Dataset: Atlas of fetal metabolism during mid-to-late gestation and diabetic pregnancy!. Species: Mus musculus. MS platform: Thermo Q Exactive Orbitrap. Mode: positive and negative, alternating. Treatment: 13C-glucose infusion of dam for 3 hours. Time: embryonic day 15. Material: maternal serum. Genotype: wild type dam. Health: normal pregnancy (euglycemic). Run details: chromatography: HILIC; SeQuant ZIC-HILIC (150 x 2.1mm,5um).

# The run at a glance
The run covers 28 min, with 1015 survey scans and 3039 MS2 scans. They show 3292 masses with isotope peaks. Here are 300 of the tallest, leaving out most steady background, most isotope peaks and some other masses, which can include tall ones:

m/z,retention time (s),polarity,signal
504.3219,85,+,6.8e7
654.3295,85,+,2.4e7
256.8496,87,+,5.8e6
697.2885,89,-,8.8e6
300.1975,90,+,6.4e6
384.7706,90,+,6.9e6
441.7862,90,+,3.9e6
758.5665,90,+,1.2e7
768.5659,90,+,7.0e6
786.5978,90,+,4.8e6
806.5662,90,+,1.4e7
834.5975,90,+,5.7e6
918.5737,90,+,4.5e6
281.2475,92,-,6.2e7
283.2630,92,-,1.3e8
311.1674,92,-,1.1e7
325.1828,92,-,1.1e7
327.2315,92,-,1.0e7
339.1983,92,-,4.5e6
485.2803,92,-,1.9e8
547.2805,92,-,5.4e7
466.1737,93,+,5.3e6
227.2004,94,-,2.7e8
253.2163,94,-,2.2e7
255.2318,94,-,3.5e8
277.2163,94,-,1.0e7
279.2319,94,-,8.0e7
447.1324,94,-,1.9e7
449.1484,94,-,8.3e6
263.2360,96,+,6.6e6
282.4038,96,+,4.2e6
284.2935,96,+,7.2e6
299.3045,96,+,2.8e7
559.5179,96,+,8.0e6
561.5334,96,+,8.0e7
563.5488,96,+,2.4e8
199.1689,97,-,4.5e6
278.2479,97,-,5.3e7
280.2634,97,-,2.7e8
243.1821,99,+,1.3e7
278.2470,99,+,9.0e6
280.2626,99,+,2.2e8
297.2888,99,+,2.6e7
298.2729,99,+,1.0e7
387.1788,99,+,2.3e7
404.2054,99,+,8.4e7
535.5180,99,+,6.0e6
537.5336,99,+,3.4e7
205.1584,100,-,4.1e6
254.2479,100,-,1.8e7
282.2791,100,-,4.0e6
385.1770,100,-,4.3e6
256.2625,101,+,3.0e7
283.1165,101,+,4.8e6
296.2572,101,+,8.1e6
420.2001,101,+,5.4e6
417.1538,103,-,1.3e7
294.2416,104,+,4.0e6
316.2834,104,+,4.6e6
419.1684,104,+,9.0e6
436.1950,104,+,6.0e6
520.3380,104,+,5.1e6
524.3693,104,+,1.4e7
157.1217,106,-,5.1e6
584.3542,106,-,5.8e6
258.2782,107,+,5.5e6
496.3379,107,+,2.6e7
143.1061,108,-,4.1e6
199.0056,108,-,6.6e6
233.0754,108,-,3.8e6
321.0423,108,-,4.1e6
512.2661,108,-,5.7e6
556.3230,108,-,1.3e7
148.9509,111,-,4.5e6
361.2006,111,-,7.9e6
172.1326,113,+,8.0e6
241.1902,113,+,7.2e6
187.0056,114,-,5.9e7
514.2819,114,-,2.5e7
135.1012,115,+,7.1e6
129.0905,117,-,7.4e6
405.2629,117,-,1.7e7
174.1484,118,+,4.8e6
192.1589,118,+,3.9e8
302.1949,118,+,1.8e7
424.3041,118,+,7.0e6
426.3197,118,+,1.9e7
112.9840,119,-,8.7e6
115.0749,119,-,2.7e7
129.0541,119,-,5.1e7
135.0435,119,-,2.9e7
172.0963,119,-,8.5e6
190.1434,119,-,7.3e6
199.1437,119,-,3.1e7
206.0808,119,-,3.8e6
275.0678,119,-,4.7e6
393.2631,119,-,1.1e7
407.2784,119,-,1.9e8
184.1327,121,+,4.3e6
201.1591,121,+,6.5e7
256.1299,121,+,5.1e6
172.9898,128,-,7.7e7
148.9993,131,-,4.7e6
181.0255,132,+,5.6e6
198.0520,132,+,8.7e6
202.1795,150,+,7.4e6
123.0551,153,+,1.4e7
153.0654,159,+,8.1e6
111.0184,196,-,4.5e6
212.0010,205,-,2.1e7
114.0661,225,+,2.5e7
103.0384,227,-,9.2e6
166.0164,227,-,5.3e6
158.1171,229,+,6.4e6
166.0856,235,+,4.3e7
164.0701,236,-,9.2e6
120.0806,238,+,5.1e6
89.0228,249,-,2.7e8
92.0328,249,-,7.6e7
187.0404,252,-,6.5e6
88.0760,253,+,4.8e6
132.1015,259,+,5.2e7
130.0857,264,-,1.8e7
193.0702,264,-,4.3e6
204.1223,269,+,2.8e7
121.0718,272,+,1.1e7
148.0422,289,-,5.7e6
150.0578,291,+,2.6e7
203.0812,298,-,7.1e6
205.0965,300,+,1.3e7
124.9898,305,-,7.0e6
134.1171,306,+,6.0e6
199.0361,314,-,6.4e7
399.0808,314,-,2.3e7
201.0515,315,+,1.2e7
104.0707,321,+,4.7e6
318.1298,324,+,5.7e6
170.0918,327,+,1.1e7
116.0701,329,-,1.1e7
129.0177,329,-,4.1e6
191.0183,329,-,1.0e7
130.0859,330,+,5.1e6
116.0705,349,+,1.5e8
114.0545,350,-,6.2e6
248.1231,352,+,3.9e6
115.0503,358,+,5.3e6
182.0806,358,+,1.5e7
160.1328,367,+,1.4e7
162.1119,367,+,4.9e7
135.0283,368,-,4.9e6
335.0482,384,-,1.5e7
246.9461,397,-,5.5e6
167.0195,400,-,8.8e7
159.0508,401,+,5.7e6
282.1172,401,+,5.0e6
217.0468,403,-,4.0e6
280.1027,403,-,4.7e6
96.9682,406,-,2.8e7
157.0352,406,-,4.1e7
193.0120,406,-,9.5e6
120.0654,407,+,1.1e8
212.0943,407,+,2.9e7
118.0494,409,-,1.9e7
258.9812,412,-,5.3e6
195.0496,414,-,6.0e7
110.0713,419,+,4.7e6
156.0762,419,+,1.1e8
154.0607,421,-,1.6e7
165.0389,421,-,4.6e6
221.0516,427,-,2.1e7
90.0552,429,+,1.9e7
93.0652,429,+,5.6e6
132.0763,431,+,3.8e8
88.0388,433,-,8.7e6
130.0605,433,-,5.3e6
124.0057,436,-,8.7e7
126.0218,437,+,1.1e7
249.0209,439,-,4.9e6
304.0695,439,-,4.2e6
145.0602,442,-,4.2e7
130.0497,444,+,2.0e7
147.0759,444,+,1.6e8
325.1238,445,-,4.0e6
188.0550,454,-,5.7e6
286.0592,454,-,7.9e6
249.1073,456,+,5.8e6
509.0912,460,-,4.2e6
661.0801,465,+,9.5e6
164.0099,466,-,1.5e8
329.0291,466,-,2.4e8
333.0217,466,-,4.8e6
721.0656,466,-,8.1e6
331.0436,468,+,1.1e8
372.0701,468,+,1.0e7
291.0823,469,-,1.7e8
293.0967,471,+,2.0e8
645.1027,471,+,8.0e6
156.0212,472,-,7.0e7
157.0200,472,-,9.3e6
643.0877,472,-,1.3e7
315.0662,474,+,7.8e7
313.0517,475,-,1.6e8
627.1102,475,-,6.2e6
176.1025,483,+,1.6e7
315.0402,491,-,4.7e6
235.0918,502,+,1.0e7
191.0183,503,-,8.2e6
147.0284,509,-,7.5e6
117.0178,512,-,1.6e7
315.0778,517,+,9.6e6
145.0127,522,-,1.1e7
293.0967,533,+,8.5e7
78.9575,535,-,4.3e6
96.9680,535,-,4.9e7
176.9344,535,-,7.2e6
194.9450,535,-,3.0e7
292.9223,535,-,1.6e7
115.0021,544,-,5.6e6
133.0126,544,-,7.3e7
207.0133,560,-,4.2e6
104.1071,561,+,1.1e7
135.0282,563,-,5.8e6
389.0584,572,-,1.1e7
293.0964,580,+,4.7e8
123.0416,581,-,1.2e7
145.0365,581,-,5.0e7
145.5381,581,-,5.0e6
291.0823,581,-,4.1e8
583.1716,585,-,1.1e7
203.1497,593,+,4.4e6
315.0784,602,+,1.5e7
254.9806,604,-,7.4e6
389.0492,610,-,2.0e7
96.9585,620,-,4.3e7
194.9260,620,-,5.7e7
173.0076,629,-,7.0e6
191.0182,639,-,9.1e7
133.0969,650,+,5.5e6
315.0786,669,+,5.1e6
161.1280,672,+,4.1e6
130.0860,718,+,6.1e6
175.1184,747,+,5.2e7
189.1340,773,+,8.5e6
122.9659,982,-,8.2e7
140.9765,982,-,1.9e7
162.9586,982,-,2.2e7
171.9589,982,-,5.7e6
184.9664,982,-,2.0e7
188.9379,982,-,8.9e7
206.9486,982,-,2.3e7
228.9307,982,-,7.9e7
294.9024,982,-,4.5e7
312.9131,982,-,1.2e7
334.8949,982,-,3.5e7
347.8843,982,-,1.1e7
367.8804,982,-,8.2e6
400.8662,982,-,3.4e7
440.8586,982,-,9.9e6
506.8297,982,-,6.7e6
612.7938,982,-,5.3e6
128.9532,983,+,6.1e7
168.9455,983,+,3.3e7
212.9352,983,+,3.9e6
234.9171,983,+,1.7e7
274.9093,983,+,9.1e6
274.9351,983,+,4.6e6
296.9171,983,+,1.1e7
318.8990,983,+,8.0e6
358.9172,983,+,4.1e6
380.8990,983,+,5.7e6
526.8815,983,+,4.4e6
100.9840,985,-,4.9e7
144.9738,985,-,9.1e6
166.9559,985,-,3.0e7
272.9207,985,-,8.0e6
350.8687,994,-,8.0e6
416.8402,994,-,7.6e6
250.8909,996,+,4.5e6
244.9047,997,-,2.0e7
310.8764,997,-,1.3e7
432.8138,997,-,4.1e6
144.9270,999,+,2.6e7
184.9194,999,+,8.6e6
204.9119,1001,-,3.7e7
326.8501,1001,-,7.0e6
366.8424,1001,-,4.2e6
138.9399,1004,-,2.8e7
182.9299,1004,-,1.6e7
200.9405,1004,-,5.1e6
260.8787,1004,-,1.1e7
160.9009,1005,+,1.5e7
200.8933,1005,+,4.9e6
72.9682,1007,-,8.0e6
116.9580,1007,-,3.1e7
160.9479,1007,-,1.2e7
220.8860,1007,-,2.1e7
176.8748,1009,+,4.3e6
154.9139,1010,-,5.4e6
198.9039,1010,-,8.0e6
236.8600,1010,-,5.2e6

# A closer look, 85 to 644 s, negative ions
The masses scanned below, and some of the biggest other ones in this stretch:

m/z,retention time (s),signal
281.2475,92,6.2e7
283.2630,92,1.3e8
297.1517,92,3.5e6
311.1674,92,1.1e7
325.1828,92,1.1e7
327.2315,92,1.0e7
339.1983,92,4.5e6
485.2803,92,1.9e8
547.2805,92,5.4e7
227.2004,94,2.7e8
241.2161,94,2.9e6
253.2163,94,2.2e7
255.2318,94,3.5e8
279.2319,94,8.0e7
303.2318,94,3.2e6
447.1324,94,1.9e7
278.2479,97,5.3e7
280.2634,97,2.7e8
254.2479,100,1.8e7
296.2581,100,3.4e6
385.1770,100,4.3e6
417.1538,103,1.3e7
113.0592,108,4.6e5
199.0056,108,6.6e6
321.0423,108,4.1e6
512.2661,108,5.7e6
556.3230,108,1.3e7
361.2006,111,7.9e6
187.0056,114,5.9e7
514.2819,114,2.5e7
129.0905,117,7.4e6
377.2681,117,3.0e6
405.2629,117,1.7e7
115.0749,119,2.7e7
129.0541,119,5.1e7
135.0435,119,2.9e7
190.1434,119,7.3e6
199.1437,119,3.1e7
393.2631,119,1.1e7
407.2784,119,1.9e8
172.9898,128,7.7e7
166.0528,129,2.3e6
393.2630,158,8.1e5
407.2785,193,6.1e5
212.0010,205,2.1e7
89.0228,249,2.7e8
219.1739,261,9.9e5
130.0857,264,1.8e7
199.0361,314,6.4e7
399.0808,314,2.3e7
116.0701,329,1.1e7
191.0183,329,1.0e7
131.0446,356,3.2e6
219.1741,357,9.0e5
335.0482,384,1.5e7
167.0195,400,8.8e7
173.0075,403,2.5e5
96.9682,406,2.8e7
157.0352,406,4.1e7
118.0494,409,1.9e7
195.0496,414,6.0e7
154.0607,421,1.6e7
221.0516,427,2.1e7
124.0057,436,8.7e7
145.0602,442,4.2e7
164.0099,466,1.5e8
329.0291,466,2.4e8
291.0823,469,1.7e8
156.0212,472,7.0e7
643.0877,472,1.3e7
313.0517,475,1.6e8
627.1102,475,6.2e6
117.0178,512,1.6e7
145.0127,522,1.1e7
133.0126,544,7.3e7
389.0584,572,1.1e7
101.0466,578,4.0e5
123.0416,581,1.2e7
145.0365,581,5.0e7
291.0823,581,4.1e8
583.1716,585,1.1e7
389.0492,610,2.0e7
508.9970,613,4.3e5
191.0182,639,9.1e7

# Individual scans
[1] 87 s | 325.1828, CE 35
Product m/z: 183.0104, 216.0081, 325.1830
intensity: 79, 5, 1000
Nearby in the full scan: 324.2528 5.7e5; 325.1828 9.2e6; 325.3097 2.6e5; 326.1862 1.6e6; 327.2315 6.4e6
Ion formula C18H29O3S-; adduct and structure open.

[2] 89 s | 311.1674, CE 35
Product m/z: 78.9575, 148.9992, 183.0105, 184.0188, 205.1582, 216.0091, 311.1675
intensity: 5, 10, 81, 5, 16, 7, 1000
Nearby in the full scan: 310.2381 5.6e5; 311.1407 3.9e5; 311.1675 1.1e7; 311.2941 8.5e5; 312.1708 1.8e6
C17H27O3S-; most likely C17H28O3S as [M-H]-. No structure assigned.

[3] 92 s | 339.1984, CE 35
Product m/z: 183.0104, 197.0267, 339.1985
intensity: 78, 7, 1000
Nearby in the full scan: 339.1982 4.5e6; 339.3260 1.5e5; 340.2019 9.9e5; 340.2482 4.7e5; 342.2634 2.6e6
C19H31O3S-; most likely C19H32O3S as [M-H]-. No structure assigned.

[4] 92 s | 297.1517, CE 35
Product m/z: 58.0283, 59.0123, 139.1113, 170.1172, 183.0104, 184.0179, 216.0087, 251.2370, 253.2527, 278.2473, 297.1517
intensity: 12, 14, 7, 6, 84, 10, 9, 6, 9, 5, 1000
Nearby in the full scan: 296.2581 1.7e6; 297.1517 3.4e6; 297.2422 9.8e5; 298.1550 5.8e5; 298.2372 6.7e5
Ion formula C16H25O3S-; adduct and structure open. A better scan would help confirm this.

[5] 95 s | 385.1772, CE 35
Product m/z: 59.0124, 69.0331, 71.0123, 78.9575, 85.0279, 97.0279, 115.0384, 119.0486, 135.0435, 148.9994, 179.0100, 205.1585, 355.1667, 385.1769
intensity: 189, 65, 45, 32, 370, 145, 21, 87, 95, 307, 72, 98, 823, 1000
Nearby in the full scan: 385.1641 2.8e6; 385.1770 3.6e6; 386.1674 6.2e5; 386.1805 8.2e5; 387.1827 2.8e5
Reads as metal adduct ion.

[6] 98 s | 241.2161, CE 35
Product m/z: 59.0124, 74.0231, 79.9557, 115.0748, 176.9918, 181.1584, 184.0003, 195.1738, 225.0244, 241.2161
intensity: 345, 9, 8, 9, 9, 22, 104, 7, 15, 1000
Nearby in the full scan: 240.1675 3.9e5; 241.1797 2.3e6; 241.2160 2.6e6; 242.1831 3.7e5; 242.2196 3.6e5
Ion formula probably C15H29O2-. The spectrum may be mixed.

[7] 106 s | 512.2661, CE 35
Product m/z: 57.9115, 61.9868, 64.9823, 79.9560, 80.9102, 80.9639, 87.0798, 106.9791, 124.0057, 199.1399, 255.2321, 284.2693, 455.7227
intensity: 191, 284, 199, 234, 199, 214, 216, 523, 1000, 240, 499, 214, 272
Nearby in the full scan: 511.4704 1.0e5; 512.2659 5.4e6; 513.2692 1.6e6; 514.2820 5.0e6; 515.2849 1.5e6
Ion formula probably C26H42NO7S-. Some main peaks are unassigned, so the spectrum may be mixed.

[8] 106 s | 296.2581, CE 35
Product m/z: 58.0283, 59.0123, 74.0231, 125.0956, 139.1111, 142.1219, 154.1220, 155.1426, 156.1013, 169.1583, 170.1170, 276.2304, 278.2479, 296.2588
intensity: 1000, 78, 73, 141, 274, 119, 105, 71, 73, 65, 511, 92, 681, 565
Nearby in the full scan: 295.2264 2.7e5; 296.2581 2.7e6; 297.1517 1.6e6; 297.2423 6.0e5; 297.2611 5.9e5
Mass differences fit H2O to 278.2479. Ion formula C18H34NO2-; adduct and structure open.

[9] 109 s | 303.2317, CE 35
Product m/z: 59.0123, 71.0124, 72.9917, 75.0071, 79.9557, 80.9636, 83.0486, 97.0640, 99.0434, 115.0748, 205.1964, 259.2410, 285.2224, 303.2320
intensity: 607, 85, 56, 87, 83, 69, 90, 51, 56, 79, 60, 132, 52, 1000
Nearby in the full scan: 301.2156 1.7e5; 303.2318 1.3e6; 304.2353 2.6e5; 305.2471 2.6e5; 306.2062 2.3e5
Ion formula C20H31O2-; adduct and structure open.

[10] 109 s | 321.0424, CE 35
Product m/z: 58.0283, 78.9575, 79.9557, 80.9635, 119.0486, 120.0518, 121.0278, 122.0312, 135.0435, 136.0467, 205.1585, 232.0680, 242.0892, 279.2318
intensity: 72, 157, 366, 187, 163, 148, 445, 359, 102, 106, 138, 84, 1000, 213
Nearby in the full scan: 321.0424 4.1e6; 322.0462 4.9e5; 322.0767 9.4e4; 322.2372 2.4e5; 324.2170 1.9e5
C15H13O6S-; most likely C15H14O6S as [M-H]-. No structure assigned. Some main peaks are unassigned, so the spectrum may be mixed.

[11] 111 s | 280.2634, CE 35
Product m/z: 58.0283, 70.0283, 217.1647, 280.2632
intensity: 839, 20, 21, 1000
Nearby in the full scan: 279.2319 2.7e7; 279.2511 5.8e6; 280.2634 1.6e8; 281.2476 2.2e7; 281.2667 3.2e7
C18H34NO-; most likely C18H35NO as [M-H]-. No structure assigned.

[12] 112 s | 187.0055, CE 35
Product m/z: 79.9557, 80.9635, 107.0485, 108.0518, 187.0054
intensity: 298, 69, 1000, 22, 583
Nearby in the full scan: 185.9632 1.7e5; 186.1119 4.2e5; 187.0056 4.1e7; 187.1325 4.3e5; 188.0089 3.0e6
Mass differences fit SO3 to 107.0485. Ion formula probably C7H7O4S-. This spectrum alone may not be enough to confirm it. Some main peaks are unassigned, so the spectrum may be mixed.

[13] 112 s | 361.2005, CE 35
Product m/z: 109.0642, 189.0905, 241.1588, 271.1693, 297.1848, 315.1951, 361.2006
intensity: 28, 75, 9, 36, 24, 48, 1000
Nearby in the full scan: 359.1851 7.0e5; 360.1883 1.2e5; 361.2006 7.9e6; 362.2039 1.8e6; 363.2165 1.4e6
Mass differences fit CH2O2 to 315.1951, CH2O2 + H2O to 297.1848. Ion formula C21H29O5-; adduct and structure open. Likely class: Steroids and steroid derivatives.

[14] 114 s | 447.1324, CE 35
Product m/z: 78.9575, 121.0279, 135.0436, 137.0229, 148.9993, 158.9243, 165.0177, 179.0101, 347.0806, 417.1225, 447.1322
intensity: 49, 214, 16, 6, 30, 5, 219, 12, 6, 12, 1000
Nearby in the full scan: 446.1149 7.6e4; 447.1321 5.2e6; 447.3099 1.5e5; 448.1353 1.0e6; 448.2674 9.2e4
Tentative formulas, best first: C20H23N4O6S- 0.18. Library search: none.

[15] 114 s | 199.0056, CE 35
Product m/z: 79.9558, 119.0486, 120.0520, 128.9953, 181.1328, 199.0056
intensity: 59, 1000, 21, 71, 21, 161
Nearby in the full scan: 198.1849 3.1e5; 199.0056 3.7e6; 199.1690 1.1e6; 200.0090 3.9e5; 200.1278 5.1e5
Mass differences fit SO3 to 119.0486. Ion formula C8H7O4S-; adduct and structure open. A better scan would help confirm this. Some main peaks are unassigned, so the spectrum may be mixed.

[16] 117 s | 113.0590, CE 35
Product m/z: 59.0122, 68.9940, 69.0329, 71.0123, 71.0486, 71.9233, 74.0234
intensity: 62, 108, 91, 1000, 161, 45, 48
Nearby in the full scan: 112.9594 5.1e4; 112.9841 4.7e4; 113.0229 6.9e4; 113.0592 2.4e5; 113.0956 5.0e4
Mass differences fit C2H2O to 71.0486, C3H6 to 71.0123. Formula: undetermined. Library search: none.

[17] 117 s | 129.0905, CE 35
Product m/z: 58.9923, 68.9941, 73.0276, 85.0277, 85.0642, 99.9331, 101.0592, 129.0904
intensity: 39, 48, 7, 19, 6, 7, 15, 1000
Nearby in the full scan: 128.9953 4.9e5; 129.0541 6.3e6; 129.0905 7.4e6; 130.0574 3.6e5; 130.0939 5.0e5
Mass differences fit C2H4 to 101.0592, C4H8 to 73.0276. Formula: undetermined. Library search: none.

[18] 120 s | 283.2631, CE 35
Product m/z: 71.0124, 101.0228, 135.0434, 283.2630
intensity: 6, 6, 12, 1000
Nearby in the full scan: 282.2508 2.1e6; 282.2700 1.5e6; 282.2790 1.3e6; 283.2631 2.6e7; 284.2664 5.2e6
Ion formula C18H35O2-; adduct and structure open.

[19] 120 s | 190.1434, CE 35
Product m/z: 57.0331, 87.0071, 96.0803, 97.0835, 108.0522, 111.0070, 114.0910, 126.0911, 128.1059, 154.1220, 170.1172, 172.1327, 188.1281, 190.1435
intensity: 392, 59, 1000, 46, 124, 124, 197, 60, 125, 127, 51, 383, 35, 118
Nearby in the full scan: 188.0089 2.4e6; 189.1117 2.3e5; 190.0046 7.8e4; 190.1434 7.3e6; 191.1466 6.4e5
Mass differences fit H2O to 172.1327, 2 H2O to 154.1220. Ion formula C9H20NO3-; adduct and structure open.

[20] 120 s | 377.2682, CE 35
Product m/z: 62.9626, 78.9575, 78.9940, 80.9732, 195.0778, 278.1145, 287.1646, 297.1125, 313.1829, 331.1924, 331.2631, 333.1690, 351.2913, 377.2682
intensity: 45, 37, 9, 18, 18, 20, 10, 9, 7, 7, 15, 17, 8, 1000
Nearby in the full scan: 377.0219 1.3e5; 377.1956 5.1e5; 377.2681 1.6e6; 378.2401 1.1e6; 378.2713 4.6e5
Mass differences fit CH2O2 to 331.2631. Formula: undetermined. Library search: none.

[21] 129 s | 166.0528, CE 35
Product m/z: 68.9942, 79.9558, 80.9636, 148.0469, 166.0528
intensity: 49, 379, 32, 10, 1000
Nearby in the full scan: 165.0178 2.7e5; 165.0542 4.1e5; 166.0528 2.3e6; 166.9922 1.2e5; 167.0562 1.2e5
Reads as inorganic or metal-containing ion. A better scan would help confirm this.

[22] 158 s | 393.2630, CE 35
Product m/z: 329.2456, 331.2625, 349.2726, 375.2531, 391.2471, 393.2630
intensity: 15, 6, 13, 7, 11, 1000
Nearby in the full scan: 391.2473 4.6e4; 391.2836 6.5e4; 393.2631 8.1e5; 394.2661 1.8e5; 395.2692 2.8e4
Mass differences fit H2O to 375.2531. C23H37O5-; most likely C23H38O5 as [M-H]-. No structure assigned.

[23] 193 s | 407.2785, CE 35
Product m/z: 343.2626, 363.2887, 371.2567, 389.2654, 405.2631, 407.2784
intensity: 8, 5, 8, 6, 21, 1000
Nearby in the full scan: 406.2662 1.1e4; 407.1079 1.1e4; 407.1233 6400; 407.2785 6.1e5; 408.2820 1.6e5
Mass differences fit CO2 to 363.2887, CH2O2 + H2O to 343.2626. Ion formula C24H39O5-; adduct and structure open.

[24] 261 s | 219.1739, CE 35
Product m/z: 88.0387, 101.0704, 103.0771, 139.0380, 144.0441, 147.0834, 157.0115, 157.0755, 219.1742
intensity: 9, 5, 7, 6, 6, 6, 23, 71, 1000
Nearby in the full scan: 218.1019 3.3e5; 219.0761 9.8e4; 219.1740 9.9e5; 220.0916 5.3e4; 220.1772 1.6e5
Ion formula C15H23O-; adduct and structure open. A better scan would help confirm this.

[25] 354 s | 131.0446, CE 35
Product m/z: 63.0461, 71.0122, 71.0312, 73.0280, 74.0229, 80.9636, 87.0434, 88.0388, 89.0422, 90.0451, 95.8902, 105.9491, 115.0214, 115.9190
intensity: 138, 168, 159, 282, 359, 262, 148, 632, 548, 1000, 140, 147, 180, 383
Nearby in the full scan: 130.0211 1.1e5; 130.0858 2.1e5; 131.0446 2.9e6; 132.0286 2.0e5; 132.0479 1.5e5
Mass differences fit HNCO to 88.0388. Low-mass fragments fit 63.0461 C2H7O2-. Formula: undetermined. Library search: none.

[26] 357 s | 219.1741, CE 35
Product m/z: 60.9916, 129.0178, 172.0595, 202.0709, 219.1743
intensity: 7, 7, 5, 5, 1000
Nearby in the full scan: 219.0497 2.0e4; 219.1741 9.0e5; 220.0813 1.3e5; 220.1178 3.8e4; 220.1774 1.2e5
Ion formula probably C15H23O-.

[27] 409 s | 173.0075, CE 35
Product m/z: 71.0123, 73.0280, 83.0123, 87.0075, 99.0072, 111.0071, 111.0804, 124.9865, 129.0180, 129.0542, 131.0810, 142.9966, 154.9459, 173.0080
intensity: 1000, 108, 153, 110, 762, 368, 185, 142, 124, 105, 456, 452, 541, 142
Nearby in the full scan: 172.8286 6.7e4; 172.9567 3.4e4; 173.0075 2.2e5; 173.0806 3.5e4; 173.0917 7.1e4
Mass differences fit CH2O to 142.9966, C2H2O3 to 99.0072. Ion formula C6H5O6-; adduct and structure open. A better scan would help confirm this. Some main peaks are unassigned, so the spectrum may be mixed. The spectrum may be mixed.

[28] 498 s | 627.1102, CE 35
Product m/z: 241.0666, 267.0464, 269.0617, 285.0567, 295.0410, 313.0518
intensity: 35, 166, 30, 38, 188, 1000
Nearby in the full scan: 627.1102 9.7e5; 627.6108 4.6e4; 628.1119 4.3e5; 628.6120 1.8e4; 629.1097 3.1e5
Possibly a dimer of the ion at 313.0518. Tentative formulas, best first: C27H28ClO15- 0.25. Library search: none.

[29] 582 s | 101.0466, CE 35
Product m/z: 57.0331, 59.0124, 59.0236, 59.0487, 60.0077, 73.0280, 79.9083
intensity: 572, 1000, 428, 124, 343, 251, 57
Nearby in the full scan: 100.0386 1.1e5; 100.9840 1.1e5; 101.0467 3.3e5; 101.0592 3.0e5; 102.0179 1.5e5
Ion formula probably C2H5N4O-. The spectrum may be mixed.

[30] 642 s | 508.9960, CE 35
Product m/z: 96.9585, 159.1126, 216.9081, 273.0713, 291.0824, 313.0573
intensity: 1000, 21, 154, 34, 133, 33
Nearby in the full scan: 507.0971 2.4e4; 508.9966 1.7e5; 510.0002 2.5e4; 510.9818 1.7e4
Reads as inorganic or metal-containing ion.

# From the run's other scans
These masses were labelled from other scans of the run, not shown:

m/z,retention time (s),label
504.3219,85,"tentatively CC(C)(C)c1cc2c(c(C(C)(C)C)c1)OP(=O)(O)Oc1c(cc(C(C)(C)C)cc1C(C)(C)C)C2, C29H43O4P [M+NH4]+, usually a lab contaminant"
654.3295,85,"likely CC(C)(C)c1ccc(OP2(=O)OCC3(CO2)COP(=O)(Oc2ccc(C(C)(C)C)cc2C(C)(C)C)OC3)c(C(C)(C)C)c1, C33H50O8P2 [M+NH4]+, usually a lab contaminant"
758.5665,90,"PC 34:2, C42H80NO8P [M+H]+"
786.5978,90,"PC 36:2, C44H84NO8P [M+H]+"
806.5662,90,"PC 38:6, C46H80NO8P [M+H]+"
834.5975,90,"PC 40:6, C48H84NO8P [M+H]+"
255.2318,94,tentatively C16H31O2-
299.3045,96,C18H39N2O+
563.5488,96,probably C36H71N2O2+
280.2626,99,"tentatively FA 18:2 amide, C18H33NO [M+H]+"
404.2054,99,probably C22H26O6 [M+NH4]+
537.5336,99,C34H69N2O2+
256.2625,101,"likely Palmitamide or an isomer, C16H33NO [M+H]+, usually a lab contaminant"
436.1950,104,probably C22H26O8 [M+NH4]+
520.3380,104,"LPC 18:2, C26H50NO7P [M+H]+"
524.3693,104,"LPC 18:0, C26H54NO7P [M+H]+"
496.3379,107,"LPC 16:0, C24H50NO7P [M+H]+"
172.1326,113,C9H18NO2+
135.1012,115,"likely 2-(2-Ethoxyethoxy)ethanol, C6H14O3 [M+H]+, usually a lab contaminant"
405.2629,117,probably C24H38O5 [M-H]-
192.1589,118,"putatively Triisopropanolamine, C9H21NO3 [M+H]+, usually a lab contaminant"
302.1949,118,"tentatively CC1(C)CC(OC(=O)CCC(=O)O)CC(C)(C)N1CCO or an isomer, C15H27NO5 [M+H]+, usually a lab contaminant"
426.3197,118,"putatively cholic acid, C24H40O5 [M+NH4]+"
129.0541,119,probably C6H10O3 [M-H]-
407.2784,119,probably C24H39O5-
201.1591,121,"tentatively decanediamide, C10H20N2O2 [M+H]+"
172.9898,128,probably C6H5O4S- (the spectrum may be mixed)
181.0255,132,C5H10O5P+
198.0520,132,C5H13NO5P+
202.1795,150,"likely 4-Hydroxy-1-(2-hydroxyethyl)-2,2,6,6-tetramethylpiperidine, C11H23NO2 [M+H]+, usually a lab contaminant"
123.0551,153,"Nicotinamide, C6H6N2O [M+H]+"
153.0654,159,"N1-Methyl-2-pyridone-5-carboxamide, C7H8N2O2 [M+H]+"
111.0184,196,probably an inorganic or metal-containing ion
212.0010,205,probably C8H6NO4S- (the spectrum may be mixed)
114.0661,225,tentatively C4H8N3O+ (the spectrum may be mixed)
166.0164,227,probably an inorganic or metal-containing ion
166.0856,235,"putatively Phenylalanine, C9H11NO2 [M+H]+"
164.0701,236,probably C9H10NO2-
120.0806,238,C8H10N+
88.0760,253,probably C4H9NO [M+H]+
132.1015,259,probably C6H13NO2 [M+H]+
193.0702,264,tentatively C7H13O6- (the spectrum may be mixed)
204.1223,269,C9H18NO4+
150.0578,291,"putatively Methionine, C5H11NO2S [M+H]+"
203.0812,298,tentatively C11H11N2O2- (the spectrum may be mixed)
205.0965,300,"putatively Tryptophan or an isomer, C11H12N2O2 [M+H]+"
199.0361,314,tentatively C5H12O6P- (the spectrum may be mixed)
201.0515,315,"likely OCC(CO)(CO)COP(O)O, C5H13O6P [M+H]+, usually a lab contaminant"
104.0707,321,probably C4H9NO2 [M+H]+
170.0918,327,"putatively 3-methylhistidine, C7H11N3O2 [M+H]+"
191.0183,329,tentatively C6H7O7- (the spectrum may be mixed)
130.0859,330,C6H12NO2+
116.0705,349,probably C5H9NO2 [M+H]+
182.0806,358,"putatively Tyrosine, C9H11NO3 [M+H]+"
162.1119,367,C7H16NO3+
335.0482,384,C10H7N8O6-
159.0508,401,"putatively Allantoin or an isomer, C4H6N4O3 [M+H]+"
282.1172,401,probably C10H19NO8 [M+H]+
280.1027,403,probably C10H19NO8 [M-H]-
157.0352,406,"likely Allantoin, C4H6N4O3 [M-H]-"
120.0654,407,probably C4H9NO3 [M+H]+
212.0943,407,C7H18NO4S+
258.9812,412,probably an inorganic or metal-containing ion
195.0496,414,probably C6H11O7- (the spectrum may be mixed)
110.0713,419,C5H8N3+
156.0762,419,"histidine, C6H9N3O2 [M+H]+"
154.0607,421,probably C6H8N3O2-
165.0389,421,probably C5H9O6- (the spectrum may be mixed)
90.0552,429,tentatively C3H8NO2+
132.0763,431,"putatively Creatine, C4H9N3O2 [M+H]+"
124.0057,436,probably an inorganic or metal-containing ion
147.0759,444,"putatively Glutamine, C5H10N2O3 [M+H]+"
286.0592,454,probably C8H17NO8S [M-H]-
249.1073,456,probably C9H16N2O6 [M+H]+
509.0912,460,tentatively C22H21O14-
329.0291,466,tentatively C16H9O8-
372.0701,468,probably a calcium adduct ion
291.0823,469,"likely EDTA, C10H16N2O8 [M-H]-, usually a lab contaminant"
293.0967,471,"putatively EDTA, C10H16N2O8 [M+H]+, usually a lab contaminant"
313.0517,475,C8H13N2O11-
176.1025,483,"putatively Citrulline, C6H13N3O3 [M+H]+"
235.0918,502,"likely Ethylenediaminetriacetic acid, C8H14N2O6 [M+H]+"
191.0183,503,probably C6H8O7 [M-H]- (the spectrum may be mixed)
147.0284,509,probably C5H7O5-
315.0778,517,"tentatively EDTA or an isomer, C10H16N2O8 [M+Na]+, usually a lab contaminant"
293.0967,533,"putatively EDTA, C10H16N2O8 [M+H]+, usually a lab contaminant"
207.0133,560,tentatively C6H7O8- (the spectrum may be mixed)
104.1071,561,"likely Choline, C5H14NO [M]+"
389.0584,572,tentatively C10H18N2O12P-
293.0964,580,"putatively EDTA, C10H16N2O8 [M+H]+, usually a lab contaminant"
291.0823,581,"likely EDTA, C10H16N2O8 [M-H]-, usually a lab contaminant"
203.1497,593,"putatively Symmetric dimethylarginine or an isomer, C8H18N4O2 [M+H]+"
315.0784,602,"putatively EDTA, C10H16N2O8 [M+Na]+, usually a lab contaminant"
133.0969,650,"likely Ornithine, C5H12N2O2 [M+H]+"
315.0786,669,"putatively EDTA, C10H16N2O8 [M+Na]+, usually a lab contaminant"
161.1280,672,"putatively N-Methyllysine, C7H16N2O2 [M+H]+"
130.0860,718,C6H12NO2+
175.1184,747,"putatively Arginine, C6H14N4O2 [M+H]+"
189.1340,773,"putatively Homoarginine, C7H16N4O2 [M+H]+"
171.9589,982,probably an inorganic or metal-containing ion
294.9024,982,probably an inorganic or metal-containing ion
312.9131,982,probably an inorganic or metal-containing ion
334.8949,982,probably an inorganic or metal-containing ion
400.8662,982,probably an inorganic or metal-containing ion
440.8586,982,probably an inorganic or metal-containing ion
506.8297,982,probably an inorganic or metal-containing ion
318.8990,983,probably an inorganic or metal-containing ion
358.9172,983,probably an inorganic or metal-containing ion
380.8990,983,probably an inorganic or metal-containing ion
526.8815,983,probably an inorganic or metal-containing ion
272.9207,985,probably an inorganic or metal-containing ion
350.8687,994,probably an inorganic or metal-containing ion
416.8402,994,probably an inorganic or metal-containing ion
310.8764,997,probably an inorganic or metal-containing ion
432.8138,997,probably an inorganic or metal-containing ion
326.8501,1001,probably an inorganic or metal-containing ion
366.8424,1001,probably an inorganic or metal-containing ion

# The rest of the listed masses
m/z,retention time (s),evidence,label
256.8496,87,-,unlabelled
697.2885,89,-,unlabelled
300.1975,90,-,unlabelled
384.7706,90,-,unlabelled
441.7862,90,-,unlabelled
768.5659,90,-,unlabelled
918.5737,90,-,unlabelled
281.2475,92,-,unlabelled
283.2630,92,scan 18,probably C18H35O2-
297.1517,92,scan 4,probably C16H25O3S-
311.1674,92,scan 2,probably C17H28O3S [M-H]-
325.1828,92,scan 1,probably C18H29O3S-
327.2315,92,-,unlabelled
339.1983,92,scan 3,probably C19H32O3S [M-H]-
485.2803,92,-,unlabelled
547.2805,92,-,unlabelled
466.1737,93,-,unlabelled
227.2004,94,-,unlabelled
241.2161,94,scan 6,tentatively C15H29O2- (the spectrum may be mixed)
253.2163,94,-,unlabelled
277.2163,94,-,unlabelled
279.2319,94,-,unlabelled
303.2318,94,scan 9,probably C20H31O2-
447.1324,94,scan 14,unlabelled
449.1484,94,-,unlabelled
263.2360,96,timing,probably [M+H-NH3]+ of the molecule that gives 280.2626 (tentatively FA 18:2 amide)
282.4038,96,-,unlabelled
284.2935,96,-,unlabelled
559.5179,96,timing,probably [2M+H]+ of the molecule that gives 280.2626 (tentatively FA 18:2 amide)
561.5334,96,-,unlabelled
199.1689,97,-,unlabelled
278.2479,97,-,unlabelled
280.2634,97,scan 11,probably C18H35NO [M-H]-
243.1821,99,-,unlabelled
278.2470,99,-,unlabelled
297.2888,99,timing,probably [M+NH4]+ of the molecule that gives 280.2626 (tentatively FA 18:2 amide)
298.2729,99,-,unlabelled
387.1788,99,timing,probably [M+H]+ of the molecule that gives 404.2054 (C22H26O6)
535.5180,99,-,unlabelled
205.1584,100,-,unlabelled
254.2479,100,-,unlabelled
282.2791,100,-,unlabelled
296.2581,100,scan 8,probably C18H34NO2-
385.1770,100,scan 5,probably a metal adduct ion
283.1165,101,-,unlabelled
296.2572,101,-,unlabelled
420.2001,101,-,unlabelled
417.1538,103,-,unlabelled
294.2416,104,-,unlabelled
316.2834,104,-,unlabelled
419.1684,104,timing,probably [M+H]+ of the molecule that gives 436.1950 (C22H26O8)
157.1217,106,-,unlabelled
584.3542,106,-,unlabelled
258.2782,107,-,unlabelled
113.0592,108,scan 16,unlabelled
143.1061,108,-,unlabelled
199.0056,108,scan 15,probably C8H7O4S- (the spectrum may be mixed)
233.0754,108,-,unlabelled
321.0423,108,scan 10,probably C15H14O6S [M-H]- (the spectrum may be mixed)
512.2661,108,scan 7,tentatively C26H42NO7S- (the spectrum may be mixed)
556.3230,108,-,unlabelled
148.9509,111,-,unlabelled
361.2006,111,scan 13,C21H29O5-
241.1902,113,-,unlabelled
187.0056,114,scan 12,tentatively C7H7O4S- (the spectrum may be mixed)
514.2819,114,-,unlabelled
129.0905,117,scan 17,unlabelled
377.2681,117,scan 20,unlabelled
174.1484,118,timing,"probably [M+H-H2O]+ of the molecule that gives 192.1589 (putatively Triisopropanolamine), usually a lab contaminant"
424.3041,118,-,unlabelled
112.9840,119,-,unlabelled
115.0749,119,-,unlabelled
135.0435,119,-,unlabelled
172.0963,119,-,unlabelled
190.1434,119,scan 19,probably C9H20NO3-
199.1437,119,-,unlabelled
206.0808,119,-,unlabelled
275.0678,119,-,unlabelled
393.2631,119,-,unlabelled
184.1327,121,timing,probably [M+H-NH3]+ of the molecule that gives 201.1591 (tentatively decanediamide)
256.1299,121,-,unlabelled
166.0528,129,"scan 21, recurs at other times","probably an inorganic or metal-containing ion (perhaps background, or a peak's tail)"
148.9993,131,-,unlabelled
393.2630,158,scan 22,probably C23H38O5 [M-H]-
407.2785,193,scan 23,probably C24H39O5-
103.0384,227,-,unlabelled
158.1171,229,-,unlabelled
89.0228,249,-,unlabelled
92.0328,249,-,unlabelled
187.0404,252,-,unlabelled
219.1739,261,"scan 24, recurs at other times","probably C15H23O- (perhaps background, or a peak's tail)"
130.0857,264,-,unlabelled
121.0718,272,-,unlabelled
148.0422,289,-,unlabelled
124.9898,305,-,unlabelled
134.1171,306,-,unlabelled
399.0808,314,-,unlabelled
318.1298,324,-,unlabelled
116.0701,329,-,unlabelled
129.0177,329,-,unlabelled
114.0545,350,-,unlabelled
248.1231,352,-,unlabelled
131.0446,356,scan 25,unlabelled
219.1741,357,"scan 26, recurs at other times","tentatively C15H23O- (perhaps background, or a peak's tail)"
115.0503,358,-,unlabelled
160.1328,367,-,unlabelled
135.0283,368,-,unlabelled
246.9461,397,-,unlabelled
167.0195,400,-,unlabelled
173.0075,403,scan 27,probably C6H5O6- (the spectrum may be mixed)
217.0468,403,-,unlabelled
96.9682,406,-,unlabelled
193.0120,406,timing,probably [M+Cl]- of the molecule that gives 157.0352 (likely Allantoin)
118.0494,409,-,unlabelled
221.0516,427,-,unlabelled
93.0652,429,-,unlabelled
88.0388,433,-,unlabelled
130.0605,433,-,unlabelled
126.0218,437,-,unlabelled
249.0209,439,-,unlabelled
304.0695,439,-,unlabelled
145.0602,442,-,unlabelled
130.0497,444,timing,probably [M+H-NH3]+ of the molecule that gives 147.0759 (putatively Glutamine)
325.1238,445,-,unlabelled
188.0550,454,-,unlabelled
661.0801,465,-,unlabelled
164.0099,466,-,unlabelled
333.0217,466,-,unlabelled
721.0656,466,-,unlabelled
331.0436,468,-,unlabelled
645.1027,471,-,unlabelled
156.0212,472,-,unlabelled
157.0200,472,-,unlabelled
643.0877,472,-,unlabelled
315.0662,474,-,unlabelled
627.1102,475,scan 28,unlabelled
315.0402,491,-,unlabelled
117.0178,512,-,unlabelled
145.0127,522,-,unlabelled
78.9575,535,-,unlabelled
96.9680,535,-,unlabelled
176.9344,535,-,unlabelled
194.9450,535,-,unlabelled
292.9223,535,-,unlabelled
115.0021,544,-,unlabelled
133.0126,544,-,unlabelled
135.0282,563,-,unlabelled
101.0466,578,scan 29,tentatively C2H5N4O- (the spectrum may be mixed)
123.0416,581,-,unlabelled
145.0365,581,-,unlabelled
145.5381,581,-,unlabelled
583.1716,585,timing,"probably [2M-H]- of the molecule that gives 291.0823 (likely EDTA), usually a lab contaminant"
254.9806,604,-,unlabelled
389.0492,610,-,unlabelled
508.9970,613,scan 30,probably an inorganic or metal-containing ion
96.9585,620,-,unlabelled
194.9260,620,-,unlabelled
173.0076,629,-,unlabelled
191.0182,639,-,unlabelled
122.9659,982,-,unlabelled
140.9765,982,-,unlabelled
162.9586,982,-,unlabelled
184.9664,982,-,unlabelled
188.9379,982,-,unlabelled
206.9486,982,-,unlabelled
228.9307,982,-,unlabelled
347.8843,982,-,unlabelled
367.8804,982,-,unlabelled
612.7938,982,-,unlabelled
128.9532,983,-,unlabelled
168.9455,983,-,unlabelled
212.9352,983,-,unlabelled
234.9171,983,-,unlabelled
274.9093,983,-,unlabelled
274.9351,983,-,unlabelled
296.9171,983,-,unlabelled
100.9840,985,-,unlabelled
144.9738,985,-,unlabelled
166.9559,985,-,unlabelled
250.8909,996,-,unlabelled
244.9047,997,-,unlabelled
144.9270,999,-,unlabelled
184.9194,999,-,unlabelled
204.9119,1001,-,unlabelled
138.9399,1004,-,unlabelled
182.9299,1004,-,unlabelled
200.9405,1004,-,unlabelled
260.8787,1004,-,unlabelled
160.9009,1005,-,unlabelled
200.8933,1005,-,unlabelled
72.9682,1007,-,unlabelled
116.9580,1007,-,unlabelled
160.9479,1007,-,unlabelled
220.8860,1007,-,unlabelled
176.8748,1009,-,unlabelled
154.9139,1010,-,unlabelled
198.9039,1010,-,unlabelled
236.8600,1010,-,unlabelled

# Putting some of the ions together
- At 99 s, 4 masses probably come from one molecule, tentatively FA 18:2 amide (C18H33NO): 280.2626 [M+H]+, 297.2888 [M+NH4]+, 559.5179 [2M+H]+ and 263.2360 [M+H-NH3]+.
- At 99 s, 2 masses probably come from one molecule, C22H26O6: 404.2054 [M+NH4]+ and 387.1788 [M+H]+.
- At 104 s, 2 masses probably come from one molecule, C22H26O8: 436.1950 [M+NH4]+ and 419.1684 [M+H]+.
- At 118 s, 2 masses probably come from one molecule, putatively Triisopropanolamine (C9H21NO3), usually a lab contaminant: 192.1589 [M+H]+ and 174.1484 [M+H-H2O]+.
- At 121 s, 2 masses probably come from one molecule, tentatively decanediamide (C10H20N2O2): 201.1591 [M+H]+ and 184.1327 [M+H-NH3]+.
- At 406 s, 2 masses probably come from one molecule, likely Allantoin (C4H6N4O3): 157.0352 [M-H]- and 193.0120 [M+Cl]-.
- At 444 s, 2 masses probably come from one molecule, putatively Glutamine (C5H10N2O3): 147.0759 [M+H]+ and 130.0497 [M+H-NH3]+.
- At 581 s, 2 masses probably come from one molecule, likely EDTA (C10H16N2O8), usually a lab contaminant: 291.0823 [M-H]- and 583.1716 [2M-H]-.